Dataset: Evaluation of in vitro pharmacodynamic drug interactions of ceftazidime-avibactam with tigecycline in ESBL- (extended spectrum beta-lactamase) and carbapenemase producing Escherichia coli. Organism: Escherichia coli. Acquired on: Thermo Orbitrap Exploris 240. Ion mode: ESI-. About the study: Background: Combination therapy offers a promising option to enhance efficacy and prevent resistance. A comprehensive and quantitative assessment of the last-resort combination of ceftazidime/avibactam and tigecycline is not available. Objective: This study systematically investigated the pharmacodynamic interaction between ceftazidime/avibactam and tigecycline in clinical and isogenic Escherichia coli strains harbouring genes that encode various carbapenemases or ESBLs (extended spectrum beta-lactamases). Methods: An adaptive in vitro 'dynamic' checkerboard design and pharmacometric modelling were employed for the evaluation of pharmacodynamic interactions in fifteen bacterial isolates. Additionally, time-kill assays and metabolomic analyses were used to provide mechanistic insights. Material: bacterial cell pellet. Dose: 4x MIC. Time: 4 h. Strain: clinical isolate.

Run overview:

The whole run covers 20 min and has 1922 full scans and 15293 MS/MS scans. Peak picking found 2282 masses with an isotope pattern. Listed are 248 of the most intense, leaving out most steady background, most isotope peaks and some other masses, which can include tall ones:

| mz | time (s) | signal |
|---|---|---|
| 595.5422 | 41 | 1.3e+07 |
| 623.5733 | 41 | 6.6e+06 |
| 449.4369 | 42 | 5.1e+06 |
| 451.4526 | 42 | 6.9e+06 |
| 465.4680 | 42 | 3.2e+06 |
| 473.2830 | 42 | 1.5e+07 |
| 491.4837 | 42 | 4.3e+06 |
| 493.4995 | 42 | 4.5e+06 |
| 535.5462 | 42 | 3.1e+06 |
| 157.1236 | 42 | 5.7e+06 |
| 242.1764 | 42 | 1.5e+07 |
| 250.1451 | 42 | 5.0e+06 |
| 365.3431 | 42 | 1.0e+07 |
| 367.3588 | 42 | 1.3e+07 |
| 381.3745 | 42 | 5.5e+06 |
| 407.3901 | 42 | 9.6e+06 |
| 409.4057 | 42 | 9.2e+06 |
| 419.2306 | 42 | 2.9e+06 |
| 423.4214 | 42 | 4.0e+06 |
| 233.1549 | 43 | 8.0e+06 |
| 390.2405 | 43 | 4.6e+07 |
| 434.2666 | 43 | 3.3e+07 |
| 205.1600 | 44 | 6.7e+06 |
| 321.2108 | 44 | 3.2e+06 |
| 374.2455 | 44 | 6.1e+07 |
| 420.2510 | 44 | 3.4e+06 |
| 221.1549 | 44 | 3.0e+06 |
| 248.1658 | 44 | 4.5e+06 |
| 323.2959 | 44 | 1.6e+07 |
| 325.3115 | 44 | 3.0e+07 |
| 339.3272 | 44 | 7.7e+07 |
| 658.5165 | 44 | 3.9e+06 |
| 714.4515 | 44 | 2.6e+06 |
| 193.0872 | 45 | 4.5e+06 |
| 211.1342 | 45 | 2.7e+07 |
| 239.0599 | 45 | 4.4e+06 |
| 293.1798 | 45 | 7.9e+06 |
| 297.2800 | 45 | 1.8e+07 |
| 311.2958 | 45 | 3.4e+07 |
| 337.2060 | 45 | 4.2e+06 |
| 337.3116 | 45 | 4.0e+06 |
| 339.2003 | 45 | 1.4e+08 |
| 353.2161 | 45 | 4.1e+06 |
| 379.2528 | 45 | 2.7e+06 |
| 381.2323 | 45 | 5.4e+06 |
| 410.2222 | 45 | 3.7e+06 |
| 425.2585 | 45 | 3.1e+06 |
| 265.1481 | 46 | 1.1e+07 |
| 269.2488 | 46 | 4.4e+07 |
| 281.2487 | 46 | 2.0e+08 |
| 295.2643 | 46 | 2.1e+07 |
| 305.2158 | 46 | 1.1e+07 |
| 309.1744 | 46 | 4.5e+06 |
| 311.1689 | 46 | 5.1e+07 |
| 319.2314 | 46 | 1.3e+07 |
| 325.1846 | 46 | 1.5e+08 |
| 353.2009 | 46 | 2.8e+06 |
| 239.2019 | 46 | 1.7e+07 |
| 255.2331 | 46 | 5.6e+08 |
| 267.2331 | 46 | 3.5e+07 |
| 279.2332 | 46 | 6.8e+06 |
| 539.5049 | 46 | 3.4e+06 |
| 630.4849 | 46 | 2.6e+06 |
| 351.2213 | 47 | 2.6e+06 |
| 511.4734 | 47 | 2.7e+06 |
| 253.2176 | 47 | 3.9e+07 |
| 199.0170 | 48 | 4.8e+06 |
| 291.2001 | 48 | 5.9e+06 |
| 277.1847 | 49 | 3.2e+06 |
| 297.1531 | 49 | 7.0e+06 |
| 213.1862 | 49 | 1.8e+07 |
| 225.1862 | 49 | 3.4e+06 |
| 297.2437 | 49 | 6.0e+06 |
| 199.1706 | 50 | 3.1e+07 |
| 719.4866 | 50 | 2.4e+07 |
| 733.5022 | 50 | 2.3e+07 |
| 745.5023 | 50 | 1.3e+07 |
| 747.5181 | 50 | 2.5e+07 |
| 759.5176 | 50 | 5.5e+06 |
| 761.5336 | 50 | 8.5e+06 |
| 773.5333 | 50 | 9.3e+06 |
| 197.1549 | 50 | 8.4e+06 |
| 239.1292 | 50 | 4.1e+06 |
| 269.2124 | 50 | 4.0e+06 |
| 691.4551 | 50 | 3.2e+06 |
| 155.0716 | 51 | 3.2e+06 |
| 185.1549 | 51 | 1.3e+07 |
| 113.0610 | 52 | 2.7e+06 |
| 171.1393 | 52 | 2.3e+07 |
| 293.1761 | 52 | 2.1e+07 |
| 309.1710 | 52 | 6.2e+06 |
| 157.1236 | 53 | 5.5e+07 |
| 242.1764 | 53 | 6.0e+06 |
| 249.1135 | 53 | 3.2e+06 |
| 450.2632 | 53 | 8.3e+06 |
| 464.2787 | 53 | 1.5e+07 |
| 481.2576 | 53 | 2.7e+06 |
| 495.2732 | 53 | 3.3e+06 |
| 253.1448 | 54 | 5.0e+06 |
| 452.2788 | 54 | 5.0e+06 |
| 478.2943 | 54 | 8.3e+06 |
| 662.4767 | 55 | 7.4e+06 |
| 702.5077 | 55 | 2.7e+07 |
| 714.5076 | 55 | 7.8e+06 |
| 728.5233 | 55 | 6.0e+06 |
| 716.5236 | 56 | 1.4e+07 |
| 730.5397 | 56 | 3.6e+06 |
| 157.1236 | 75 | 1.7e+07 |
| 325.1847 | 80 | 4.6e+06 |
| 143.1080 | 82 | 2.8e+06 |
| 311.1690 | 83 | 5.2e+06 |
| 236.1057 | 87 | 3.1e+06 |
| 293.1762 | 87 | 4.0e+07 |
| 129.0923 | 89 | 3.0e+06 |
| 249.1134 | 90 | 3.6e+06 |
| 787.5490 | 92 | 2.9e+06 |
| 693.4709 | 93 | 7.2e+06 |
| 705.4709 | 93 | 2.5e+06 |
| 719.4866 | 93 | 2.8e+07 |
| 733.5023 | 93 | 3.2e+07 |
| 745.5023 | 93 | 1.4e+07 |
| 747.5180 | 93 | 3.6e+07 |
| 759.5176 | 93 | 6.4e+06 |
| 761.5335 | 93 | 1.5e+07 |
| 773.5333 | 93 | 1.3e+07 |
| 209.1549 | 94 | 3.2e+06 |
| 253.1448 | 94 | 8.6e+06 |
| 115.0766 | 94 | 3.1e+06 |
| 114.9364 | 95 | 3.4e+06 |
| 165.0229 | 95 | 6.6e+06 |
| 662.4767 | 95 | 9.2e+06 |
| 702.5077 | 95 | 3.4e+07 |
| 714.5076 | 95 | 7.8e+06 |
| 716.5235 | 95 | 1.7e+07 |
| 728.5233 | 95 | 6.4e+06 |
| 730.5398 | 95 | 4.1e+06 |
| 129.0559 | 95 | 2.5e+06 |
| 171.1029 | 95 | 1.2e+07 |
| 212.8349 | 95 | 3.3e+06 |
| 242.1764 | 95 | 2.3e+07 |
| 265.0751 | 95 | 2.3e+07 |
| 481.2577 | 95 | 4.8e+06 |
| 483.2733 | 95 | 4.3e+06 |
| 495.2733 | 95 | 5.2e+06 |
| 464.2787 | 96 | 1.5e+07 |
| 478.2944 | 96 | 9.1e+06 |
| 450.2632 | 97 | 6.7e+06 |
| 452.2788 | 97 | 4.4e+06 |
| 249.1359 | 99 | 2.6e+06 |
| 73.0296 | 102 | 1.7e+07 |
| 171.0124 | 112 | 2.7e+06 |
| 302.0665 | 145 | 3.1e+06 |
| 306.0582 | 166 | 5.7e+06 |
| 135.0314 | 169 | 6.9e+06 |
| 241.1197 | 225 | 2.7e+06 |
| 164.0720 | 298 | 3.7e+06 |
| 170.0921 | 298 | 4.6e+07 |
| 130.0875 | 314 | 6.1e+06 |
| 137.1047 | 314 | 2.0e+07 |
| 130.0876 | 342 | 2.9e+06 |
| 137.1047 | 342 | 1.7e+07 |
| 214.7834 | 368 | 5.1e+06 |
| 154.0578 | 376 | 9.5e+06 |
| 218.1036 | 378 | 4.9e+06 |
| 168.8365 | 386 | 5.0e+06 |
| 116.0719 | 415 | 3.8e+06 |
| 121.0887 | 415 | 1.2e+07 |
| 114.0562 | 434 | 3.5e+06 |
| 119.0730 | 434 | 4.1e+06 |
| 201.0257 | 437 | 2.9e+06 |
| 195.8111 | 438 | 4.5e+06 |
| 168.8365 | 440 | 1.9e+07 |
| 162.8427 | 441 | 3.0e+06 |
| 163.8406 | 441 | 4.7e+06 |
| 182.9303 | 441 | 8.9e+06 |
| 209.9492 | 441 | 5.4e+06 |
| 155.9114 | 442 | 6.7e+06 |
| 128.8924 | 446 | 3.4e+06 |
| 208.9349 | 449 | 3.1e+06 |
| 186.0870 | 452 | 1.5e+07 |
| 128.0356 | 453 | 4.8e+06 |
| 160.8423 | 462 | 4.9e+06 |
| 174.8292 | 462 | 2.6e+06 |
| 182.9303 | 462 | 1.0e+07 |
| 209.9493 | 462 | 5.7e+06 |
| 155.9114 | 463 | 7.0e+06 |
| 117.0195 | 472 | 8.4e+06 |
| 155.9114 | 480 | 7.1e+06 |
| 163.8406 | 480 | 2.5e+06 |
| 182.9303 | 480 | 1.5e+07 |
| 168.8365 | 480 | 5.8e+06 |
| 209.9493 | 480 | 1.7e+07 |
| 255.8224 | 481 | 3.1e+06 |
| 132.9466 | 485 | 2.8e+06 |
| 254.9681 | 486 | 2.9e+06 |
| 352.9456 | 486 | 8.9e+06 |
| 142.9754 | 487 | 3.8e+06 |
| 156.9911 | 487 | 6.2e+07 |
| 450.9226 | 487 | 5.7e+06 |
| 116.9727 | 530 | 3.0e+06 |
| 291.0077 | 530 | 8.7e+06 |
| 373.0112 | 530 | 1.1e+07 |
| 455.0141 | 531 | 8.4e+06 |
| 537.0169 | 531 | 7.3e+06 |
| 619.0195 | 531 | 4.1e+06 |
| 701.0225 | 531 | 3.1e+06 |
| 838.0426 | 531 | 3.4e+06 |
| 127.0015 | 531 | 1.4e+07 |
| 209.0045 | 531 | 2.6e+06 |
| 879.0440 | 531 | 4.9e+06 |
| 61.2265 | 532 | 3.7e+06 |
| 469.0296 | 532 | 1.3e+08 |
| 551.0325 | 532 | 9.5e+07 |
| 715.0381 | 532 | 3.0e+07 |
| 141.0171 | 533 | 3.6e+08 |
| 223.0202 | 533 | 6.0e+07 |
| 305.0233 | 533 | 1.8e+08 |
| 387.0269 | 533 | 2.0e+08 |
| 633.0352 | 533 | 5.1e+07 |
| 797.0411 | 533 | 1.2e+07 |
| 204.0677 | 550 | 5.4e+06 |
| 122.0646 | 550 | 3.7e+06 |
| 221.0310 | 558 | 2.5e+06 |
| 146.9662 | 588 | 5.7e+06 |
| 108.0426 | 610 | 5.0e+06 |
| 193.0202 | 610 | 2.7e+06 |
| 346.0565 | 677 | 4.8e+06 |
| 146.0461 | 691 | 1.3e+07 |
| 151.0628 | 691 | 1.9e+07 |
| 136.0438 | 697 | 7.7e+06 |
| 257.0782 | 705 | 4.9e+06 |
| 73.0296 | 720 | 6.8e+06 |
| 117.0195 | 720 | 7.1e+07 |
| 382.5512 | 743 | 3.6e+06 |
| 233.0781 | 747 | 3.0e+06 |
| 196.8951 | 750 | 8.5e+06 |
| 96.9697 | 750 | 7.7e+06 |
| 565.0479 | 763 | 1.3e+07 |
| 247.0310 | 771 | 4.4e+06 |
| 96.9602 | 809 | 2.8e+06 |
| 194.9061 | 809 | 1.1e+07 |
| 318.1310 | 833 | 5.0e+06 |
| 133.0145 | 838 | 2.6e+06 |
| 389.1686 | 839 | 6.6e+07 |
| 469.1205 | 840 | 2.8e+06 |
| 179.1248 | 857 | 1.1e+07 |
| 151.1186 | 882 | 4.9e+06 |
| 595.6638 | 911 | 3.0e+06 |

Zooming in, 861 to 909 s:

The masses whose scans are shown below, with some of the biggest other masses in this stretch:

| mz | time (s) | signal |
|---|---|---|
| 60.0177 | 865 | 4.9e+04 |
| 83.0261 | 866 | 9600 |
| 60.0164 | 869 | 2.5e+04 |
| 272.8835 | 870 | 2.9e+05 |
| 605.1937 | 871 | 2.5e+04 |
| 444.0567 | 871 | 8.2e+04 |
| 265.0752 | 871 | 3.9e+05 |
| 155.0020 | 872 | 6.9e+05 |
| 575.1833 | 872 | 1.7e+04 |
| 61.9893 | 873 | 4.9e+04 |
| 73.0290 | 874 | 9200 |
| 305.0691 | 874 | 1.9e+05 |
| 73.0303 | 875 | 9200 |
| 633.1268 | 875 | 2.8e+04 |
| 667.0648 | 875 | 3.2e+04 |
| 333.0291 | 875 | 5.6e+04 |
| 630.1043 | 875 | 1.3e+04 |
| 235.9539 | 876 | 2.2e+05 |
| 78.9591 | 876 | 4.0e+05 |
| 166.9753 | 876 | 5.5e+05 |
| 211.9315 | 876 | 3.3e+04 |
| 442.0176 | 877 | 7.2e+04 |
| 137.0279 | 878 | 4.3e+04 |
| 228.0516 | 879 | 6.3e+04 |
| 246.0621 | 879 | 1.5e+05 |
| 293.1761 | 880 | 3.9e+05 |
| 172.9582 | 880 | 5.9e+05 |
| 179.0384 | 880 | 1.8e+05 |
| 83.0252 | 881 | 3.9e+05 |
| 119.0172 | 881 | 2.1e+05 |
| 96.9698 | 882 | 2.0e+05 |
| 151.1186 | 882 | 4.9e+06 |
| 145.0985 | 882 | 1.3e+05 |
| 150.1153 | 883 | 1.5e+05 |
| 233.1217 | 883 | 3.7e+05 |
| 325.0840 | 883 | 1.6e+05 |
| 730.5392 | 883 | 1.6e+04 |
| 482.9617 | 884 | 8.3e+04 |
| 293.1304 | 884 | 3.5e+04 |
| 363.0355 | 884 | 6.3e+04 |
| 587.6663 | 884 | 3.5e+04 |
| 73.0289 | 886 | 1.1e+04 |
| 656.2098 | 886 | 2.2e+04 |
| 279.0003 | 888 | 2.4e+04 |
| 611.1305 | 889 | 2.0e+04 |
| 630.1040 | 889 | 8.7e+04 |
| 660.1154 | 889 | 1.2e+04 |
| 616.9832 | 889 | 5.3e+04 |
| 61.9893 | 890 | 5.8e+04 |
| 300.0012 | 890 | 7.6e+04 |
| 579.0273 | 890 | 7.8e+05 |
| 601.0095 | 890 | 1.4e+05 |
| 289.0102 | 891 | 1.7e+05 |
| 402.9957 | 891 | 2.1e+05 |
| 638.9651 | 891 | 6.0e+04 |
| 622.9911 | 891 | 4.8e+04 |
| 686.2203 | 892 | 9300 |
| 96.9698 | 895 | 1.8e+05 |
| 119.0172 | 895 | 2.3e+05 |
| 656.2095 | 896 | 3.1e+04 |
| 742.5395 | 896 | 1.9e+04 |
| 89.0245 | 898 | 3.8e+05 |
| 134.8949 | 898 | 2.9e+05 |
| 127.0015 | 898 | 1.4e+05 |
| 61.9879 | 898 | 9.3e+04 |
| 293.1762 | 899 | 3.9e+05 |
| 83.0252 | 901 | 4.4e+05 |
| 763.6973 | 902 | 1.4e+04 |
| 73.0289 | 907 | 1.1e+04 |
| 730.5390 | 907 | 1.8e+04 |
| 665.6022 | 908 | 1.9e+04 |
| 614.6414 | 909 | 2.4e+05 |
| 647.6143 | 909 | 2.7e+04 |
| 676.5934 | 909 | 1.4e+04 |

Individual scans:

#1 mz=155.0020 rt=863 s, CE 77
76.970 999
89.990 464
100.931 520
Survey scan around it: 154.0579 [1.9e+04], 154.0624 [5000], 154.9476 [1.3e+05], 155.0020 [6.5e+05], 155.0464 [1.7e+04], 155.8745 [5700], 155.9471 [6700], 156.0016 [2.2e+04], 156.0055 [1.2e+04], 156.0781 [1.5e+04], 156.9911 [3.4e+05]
Best ion formula, uncertain: C3H7O5S-. Estimated probability 0.80.

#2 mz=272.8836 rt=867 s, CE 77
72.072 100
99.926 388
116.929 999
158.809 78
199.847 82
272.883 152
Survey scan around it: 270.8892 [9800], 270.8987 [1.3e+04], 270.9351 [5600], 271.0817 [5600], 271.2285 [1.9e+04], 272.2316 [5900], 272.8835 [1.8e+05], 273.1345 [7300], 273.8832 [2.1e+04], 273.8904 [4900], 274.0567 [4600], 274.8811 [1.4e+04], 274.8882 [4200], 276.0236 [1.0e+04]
Likely inorganic or metal-containing ion. Estimated probability 0.65.

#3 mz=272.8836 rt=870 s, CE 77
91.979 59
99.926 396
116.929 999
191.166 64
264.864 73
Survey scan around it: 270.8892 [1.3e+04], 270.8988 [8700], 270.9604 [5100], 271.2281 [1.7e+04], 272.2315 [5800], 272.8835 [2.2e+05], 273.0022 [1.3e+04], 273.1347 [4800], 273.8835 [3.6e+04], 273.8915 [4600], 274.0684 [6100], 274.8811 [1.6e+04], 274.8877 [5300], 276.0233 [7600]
Likely inorganic or metal-containing ion. Estimated probability 0.65.

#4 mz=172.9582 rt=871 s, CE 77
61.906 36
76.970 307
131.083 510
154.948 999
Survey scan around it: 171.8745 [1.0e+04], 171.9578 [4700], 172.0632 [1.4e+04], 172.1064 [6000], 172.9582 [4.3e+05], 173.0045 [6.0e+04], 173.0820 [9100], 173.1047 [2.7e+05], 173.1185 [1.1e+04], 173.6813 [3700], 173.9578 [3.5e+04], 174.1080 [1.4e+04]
Precursor loses H2O to 154.948. Ion formula C2H5O5S2-; adduct and structure open. A better scan would help confirm this. Estimated probability 0.92.

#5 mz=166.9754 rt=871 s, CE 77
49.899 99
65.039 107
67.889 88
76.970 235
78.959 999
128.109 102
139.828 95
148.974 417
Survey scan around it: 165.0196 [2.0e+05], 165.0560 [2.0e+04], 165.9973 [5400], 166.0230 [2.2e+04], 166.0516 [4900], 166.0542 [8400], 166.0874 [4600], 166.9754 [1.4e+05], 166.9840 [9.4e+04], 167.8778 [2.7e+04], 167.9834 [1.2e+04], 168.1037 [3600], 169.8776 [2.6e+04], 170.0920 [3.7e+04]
Ion C3H4O6P-, likely [M-H]- of C3H5O6P; structure open. A better scan would help confirm this. Estimated probability 0.87.
Candidates for C3H5O6P [M-H]-, with the chance of each:
- Phosphoenolpyruvate, C=C(OP(=O)(O)O)C(=O)O, p=0.27
- Phosphonopyruvate, O=C(O)C(=O)CP(=O)(O)O, p=0.03
- other, p=0.70

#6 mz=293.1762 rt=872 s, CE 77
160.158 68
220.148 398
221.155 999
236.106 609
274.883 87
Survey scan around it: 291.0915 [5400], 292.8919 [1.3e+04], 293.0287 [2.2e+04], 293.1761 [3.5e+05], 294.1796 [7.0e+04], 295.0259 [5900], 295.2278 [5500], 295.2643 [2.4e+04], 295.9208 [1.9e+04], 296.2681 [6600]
Candidate ion formulas, none certain: C17H25O4- 0.87.

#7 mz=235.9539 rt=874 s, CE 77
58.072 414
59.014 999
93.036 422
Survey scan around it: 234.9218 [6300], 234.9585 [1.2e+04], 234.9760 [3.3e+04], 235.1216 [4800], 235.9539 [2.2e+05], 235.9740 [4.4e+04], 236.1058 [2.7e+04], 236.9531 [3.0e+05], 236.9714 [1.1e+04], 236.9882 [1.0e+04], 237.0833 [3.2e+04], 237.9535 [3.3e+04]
Likely inorganic or metal-containing ion. A better scan would help confirm this. Estimated probability 0.78.

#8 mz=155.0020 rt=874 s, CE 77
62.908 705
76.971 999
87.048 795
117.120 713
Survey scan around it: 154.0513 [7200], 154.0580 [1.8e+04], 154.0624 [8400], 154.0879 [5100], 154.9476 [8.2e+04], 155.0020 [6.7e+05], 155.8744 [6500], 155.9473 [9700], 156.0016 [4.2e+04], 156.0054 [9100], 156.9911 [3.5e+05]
Best ion formula, uncertain: C3H7O5S-.

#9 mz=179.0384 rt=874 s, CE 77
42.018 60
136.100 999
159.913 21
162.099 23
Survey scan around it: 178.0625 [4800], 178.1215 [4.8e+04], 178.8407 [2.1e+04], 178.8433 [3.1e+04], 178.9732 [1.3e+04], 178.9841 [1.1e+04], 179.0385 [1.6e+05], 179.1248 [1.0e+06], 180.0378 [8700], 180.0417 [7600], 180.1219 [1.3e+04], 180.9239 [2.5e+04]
Best ion formula, uncertain: C6H11O4S-. This ion alone may not settle the call. Much of the strong signal is not assigned to this ion. The spectrum may be mixed.

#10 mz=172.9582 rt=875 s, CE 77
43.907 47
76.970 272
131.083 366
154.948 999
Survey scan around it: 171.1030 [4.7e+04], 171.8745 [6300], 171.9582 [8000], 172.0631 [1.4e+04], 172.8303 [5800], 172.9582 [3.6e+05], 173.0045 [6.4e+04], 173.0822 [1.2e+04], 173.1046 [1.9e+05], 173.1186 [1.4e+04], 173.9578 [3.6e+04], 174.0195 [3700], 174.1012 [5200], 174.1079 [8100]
Precursor loses H2O to 154.948. Ion formula C2H5O5S2-; adduct and structure open. A better scan would help confirm this. Estimated probability 0.92.

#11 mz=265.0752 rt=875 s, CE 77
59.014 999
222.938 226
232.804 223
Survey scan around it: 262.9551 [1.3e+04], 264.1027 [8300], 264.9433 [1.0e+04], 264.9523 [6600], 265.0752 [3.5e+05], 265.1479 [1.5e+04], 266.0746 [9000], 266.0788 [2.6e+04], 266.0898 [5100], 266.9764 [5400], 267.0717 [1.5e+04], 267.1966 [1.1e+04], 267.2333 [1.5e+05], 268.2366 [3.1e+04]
Best ion formula, uncertain: C10H17O6S-. A better scan would help confirm this. Estimated probability 0.86.

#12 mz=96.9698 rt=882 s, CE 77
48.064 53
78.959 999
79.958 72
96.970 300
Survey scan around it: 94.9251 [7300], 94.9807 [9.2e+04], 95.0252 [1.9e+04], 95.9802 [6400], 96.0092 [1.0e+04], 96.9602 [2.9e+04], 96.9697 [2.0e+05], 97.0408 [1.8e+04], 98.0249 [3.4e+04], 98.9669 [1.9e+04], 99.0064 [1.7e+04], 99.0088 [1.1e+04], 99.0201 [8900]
Ion formula H2O4P-; adduct and structure open. May be an in-source fragment. Estimated probability 0.98.

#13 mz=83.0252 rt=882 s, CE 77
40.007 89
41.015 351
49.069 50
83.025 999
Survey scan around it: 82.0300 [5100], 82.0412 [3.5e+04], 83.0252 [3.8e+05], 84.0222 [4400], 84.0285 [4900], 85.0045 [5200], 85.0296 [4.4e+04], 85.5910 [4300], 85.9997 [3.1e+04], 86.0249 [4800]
Ion formula C3H3N2O-; adduct and structure open. Estimated probability 1.00.
Candidates for C3H4N2O [M-H]-, with the chance of each:
- 1,3-Dihydroimidazol-2-one, O=c1[nH]cc[nH]1, p=0.28
- Cyanoacetamide, N#CCC(N)=O, p=0.05
- 4H-1,3-oxazol-5-imine, N=C1CN=CO1, p=0.04
- other, p=0.63

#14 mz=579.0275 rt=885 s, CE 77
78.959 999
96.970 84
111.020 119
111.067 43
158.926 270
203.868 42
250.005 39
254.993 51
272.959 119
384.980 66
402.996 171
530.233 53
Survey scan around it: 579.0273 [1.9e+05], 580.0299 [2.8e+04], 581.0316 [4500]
Level 3: C15H22N2O18P2 | [M-H]- | Uridine 5'-diphosphoglucuronic acid or isomer | O=C(O)C1OC(OP(=O)(O)OP(=O)(O)OCC2OC(n3ccc(O)nc3=O)C(O)C2O)C(O)C(O)C1O

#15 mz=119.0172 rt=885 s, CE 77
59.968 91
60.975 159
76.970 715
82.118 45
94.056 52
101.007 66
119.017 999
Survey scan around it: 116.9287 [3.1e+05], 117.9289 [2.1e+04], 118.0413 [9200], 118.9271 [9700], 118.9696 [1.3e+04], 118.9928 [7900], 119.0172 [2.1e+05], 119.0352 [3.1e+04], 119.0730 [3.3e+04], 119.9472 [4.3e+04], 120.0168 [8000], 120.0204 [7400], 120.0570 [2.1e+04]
Best ion formula, uncertain: C4H7O2S-. Estimated probability 0.51.

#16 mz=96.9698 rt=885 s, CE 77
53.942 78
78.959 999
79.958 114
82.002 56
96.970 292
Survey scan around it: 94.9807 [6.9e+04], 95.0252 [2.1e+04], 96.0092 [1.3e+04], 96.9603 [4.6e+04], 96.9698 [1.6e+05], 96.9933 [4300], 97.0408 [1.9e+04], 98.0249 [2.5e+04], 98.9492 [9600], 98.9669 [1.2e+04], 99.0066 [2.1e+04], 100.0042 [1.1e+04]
Ion formula H2O4P-; adduct and structure open. May be an in-source fragment. Estimated probability 0.98.

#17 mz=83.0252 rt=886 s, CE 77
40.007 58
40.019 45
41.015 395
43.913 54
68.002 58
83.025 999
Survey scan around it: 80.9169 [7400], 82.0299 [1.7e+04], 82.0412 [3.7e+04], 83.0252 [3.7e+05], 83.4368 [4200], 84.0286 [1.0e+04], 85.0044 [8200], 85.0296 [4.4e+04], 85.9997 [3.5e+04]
Ion C3H3N2O-, likely [M-H]- of C3H4N2O; structure open. Estimated probability 0.97.
Candidates for C3H4N2O [M-H]-, with the chance of each:
- N-cyanoacetamide, CC(=O)NC#N, p=0.43
- other, p=0.57

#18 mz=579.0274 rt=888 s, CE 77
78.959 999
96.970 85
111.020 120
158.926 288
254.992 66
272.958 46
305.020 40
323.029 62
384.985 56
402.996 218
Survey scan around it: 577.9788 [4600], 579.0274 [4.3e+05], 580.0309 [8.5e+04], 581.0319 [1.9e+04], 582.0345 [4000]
[M-H]-, C15H22N2O18P2, O=C(O)C1OC(OP(=O)(O)OP(=O)(O)OCC2OC(n3ccc(O)nc3=O)C(O)C2O)C(O)C(O)C1O, Uridine 5'-diphosphoglucuronic acid [level 2] Regioisomers cannot be ruled out by MS2.

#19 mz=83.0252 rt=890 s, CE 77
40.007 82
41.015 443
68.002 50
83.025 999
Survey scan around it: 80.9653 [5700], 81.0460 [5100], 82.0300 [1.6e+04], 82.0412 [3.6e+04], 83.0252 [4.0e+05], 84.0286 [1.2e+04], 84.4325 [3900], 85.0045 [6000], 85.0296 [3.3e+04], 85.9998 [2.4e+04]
Ion C3H3N2O-, likely [M-H]- of C3H4N2O; structure open. Estimated probability 0.99.
Candidates for C3H4N2O [M-H]-, with the chance of each:
- N-cyanoacetamide, CC(=O)NC#N, p=0.43
- other, p=0.57

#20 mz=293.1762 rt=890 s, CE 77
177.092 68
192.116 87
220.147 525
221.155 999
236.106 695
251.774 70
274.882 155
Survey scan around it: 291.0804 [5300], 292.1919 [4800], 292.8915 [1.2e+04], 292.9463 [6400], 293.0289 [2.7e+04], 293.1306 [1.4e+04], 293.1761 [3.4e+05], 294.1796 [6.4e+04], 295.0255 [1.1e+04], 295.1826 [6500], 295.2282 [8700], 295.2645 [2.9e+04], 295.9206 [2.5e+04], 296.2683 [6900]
The ion is best explained as C17H25O4-.

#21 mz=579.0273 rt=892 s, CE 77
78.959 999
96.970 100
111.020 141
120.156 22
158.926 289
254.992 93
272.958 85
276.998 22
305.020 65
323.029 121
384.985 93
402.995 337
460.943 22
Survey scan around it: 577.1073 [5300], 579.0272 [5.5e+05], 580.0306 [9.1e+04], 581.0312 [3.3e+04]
[M-H]-, C15H22N2O18P2, O=C(O)C1OC(OP(=O)(O)OP(=O)(O)OCC2OC(n3ccc(O)nc3=O)C(O)C2O)C(O)C(O)C1O, Uridine 5'-diphosphoglucuronic acid [level 2] Isomers are not excluded.

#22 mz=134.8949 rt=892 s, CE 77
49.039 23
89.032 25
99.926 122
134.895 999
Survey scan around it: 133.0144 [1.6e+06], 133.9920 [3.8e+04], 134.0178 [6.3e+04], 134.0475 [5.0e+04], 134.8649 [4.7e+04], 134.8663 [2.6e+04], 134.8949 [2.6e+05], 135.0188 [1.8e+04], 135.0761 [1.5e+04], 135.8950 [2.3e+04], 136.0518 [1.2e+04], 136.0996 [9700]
Likely inorganic or metal-containing ion. A better scan would help confirm this. Estimated probability 0.78.

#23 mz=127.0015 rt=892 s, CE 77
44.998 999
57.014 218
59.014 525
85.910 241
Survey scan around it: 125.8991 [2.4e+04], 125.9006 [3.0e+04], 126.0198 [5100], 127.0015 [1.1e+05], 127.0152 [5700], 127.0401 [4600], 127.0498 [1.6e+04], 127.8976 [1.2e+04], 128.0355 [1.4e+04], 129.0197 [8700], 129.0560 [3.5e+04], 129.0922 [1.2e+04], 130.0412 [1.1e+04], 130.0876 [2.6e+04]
Likely salt cluster ion: C3H4O4Na-. Estimated probability 0.96.

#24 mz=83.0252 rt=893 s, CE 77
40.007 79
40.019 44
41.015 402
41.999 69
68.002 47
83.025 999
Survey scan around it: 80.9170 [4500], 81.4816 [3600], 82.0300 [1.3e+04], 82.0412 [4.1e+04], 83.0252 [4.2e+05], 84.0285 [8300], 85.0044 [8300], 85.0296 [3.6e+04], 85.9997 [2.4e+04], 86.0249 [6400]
Ion C3H3N2O-, likely [M-H]- of C3H4N2O; structure open. Estimated probability 0.97.
Candidates for C3H4N2O [M-H]-, with the chance of each:
- N-cyanoacetamide, CC(=O)NC#N, p=0.43
- other, p=0.57

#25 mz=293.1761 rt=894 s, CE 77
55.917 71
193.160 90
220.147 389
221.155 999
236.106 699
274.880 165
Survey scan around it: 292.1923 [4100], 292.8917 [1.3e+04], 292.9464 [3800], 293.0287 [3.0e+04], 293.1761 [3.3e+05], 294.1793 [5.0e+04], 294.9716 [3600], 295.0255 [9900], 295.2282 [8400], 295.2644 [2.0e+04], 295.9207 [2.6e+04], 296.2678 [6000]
Precursor ion composition C17H25O4-; no structure assigned.

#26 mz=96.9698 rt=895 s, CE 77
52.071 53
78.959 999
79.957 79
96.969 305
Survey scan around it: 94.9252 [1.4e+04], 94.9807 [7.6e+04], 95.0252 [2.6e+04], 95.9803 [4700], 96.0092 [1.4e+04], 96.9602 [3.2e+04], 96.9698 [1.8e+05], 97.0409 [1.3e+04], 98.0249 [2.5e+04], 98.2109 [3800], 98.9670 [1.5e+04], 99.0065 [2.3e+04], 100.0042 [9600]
Ion formula H2O4P-; adduct and structure open. May be an in-source fragment. Estimated probability 0.98.

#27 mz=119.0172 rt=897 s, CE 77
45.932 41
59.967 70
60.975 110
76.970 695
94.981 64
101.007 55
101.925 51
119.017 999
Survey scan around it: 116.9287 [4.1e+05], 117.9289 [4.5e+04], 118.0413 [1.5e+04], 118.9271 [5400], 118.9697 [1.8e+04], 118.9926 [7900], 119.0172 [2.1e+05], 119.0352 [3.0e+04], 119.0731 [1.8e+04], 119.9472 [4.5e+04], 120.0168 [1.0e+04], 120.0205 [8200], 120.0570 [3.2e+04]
Best ion formula, uncertain: C4H7O2S-. Estimated probability 0.51.

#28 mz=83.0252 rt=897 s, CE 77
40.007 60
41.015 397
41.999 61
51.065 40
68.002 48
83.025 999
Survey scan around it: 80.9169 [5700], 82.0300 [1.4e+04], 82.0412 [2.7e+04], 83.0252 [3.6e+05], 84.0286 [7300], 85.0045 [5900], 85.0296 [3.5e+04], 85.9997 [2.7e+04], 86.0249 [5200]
Ion C3H3N2O-, likely [M-H]- of C3H4N2O; structure open. Estimated probability 0.97.
Candidates for C3H4N2O [M-H]-, with the chance of each:
- N-cyanoacetamide, CC(=O)NC#N, p=0.43
- other, p=0.57

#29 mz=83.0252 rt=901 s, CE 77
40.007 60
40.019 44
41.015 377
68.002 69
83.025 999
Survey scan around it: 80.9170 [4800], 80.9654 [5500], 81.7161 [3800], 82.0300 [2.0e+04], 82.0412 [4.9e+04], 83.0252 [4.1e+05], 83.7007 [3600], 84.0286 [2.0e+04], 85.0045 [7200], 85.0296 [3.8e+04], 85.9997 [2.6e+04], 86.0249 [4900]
Ion C3H3N2O-, likely [M-H]- of C3H4N2O; structure open. Estimated probability 0.99.
Candidates for C3H4N2O [M-H]-, with the chance of each:
- N-cyanoacetamide, CC(=O)NC#N, p=0.43
- other, p=0.57

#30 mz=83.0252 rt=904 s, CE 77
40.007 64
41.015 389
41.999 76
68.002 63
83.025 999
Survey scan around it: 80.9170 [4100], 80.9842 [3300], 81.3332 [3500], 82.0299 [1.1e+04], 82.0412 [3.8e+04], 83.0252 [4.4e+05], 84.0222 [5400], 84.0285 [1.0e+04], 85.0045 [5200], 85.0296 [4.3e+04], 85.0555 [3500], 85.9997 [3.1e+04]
Ion C3H3N2O-, likely [M-H]- of C3H4N2O; structure open. Estimated probability 0.98.
Candidates for C3H4N2O [M-H]-, with the chance of each:
- N-cyanoacetamide, CC(=O)NC#N, p=0.43
- other, p=0.57

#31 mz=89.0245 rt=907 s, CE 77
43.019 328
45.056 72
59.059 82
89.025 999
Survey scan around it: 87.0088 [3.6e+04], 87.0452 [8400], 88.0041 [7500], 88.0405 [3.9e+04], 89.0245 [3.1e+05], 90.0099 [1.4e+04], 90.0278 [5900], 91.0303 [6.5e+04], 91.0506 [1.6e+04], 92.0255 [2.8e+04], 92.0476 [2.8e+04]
Ion formula C3H5O3-; adduct and structure open. Estimated probability 1.00.

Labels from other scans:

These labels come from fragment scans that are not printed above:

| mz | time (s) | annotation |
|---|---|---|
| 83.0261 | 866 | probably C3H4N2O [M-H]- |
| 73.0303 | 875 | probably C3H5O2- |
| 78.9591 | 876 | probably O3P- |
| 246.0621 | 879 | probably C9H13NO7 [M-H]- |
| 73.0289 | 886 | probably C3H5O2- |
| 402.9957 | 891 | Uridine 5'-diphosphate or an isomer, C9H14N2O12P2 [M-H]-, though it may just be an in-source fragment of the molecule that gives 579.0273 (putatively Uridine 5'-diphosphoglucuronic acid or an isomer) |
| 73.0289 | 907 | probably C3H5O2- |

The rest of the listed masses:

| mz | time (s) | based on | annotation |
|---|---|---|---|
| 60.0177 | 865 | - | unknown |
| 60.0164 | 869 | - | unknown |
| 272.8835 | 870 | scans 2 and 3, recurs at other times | probably an inorganic or metal-containing ion (perhaps background, or a peak's tail) |
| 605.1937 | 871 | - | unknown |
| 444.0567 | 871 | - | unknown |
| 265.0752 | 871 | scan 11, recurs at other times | tentatively C10H17O6S- (perhaps background, or a peak's tail) |
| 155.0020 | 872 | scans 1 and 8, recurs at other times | tentatively C3H7O5S- (perhaps background, or a peak's tail) |
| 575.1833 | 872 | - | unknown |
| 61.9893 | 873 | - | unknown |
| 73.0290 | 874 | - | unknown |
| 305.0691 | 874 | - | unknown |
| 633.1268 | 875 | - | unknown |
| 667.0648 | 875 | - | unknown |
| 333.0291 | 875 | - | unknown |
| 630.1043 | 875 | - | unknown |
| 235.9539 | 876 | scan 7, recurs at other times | probably an inorganic or metal-containing ion (perhaps background, or a peak's tail) |
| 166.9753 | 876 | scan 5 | probably C3H5O6P [M-H]- |
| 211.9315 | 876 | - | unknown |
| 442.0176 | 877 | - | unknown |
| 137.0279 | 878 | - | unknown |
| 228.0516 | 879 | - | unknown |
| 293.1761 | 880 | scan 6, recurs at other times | unknown (perhaps background, or a peak's tail) |
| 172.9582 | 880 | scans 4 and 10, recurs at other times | probably C2H5O5S2- (perhaps background, or a peak's tail) |
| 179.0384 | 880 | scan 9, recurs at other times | tentatively C6H11O4S- (the spectrum may be mixed) (perhaps background, or a peak's tail) |
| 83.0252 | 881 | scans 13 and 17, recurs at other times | probably C3H4N2O [M-H]- (perhaps background, or a peak's tail) |
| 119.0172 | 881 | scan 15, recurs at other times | tentatively C4H7O2S- (perhaps background, or a peak's tail) |
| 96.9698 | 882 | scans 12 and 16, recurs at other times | probably H2O4P- (perhaps background, or a peak's tail) |
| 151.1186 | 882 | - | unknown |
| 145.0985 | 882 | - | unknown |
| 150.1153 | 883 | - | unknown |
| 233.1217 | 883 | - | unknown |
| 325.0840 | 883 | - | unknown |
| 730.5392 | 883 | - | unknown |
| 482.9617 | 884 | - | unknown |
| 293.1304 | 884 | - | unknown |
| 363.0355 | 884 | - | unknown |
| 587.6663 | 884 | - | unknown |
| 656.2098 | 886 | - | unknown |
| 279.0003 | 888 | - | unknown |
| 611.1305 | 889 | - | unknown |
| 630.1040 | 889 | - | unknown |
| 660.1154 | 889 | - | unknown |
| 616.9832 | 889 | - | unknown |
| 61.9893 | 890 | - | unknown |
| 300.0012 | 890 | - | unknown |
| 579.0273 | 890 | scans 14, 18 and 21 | putatively Uridine 5'-diphosphoglucuronic acid or an isomer, C15H22N2O18P2 [M-H]- |
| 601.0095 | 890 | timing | probably [M+Na-2H]- of the molecule that gives 579.0273 (putatively Uridine 5'-diphosphoglucuronic acid or an isomer) |
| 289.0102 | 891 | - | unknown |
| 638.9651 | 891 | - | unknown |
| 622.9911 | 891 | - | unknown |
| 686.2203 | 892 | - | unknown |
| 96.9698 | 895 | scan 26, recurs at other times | probably H2O4P- (perhaps background, or a peak's tail) |
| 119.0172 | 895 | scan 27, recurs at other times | tentatively C4H7O2S- (perhaps background, or a peak's tail) |
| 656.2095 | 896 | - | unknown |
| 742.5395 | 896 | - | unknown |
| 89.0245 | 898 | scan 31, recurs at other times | C3H5O3- (perhaps background, or a peak's tail) |
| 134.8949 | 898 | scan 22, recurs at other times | probably an inorganic or metal-containing ion (perhaps background, or a peak's tail) |
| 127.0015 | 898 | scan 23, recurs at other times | probably a salt cluster ion (perhaps background, or a peak's tail) |
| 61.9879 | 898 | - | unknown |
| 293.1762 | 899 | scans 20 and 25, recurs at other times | C17H25O4- (perhaps background, or a peak's tail) |
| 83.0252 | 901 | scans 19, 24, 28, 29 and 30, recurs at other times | probably C3H4N2O [M-H]- (perhaps background, or a peak's tail) |
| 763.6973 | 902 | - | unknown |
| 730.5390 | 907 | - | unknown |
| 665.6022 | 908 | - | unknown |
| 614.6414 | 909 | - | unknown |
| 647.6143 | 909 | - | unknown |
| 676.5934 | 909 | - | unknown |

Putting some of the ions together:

- At 890 s, 2 masses probably come from one molecule, putatively Uridine 5'-diphosphoglucuronic acid or an isomer (C15H22N2O18P2): 579.0273 [M-H]- and 601.0095 [M+Na-2H]-.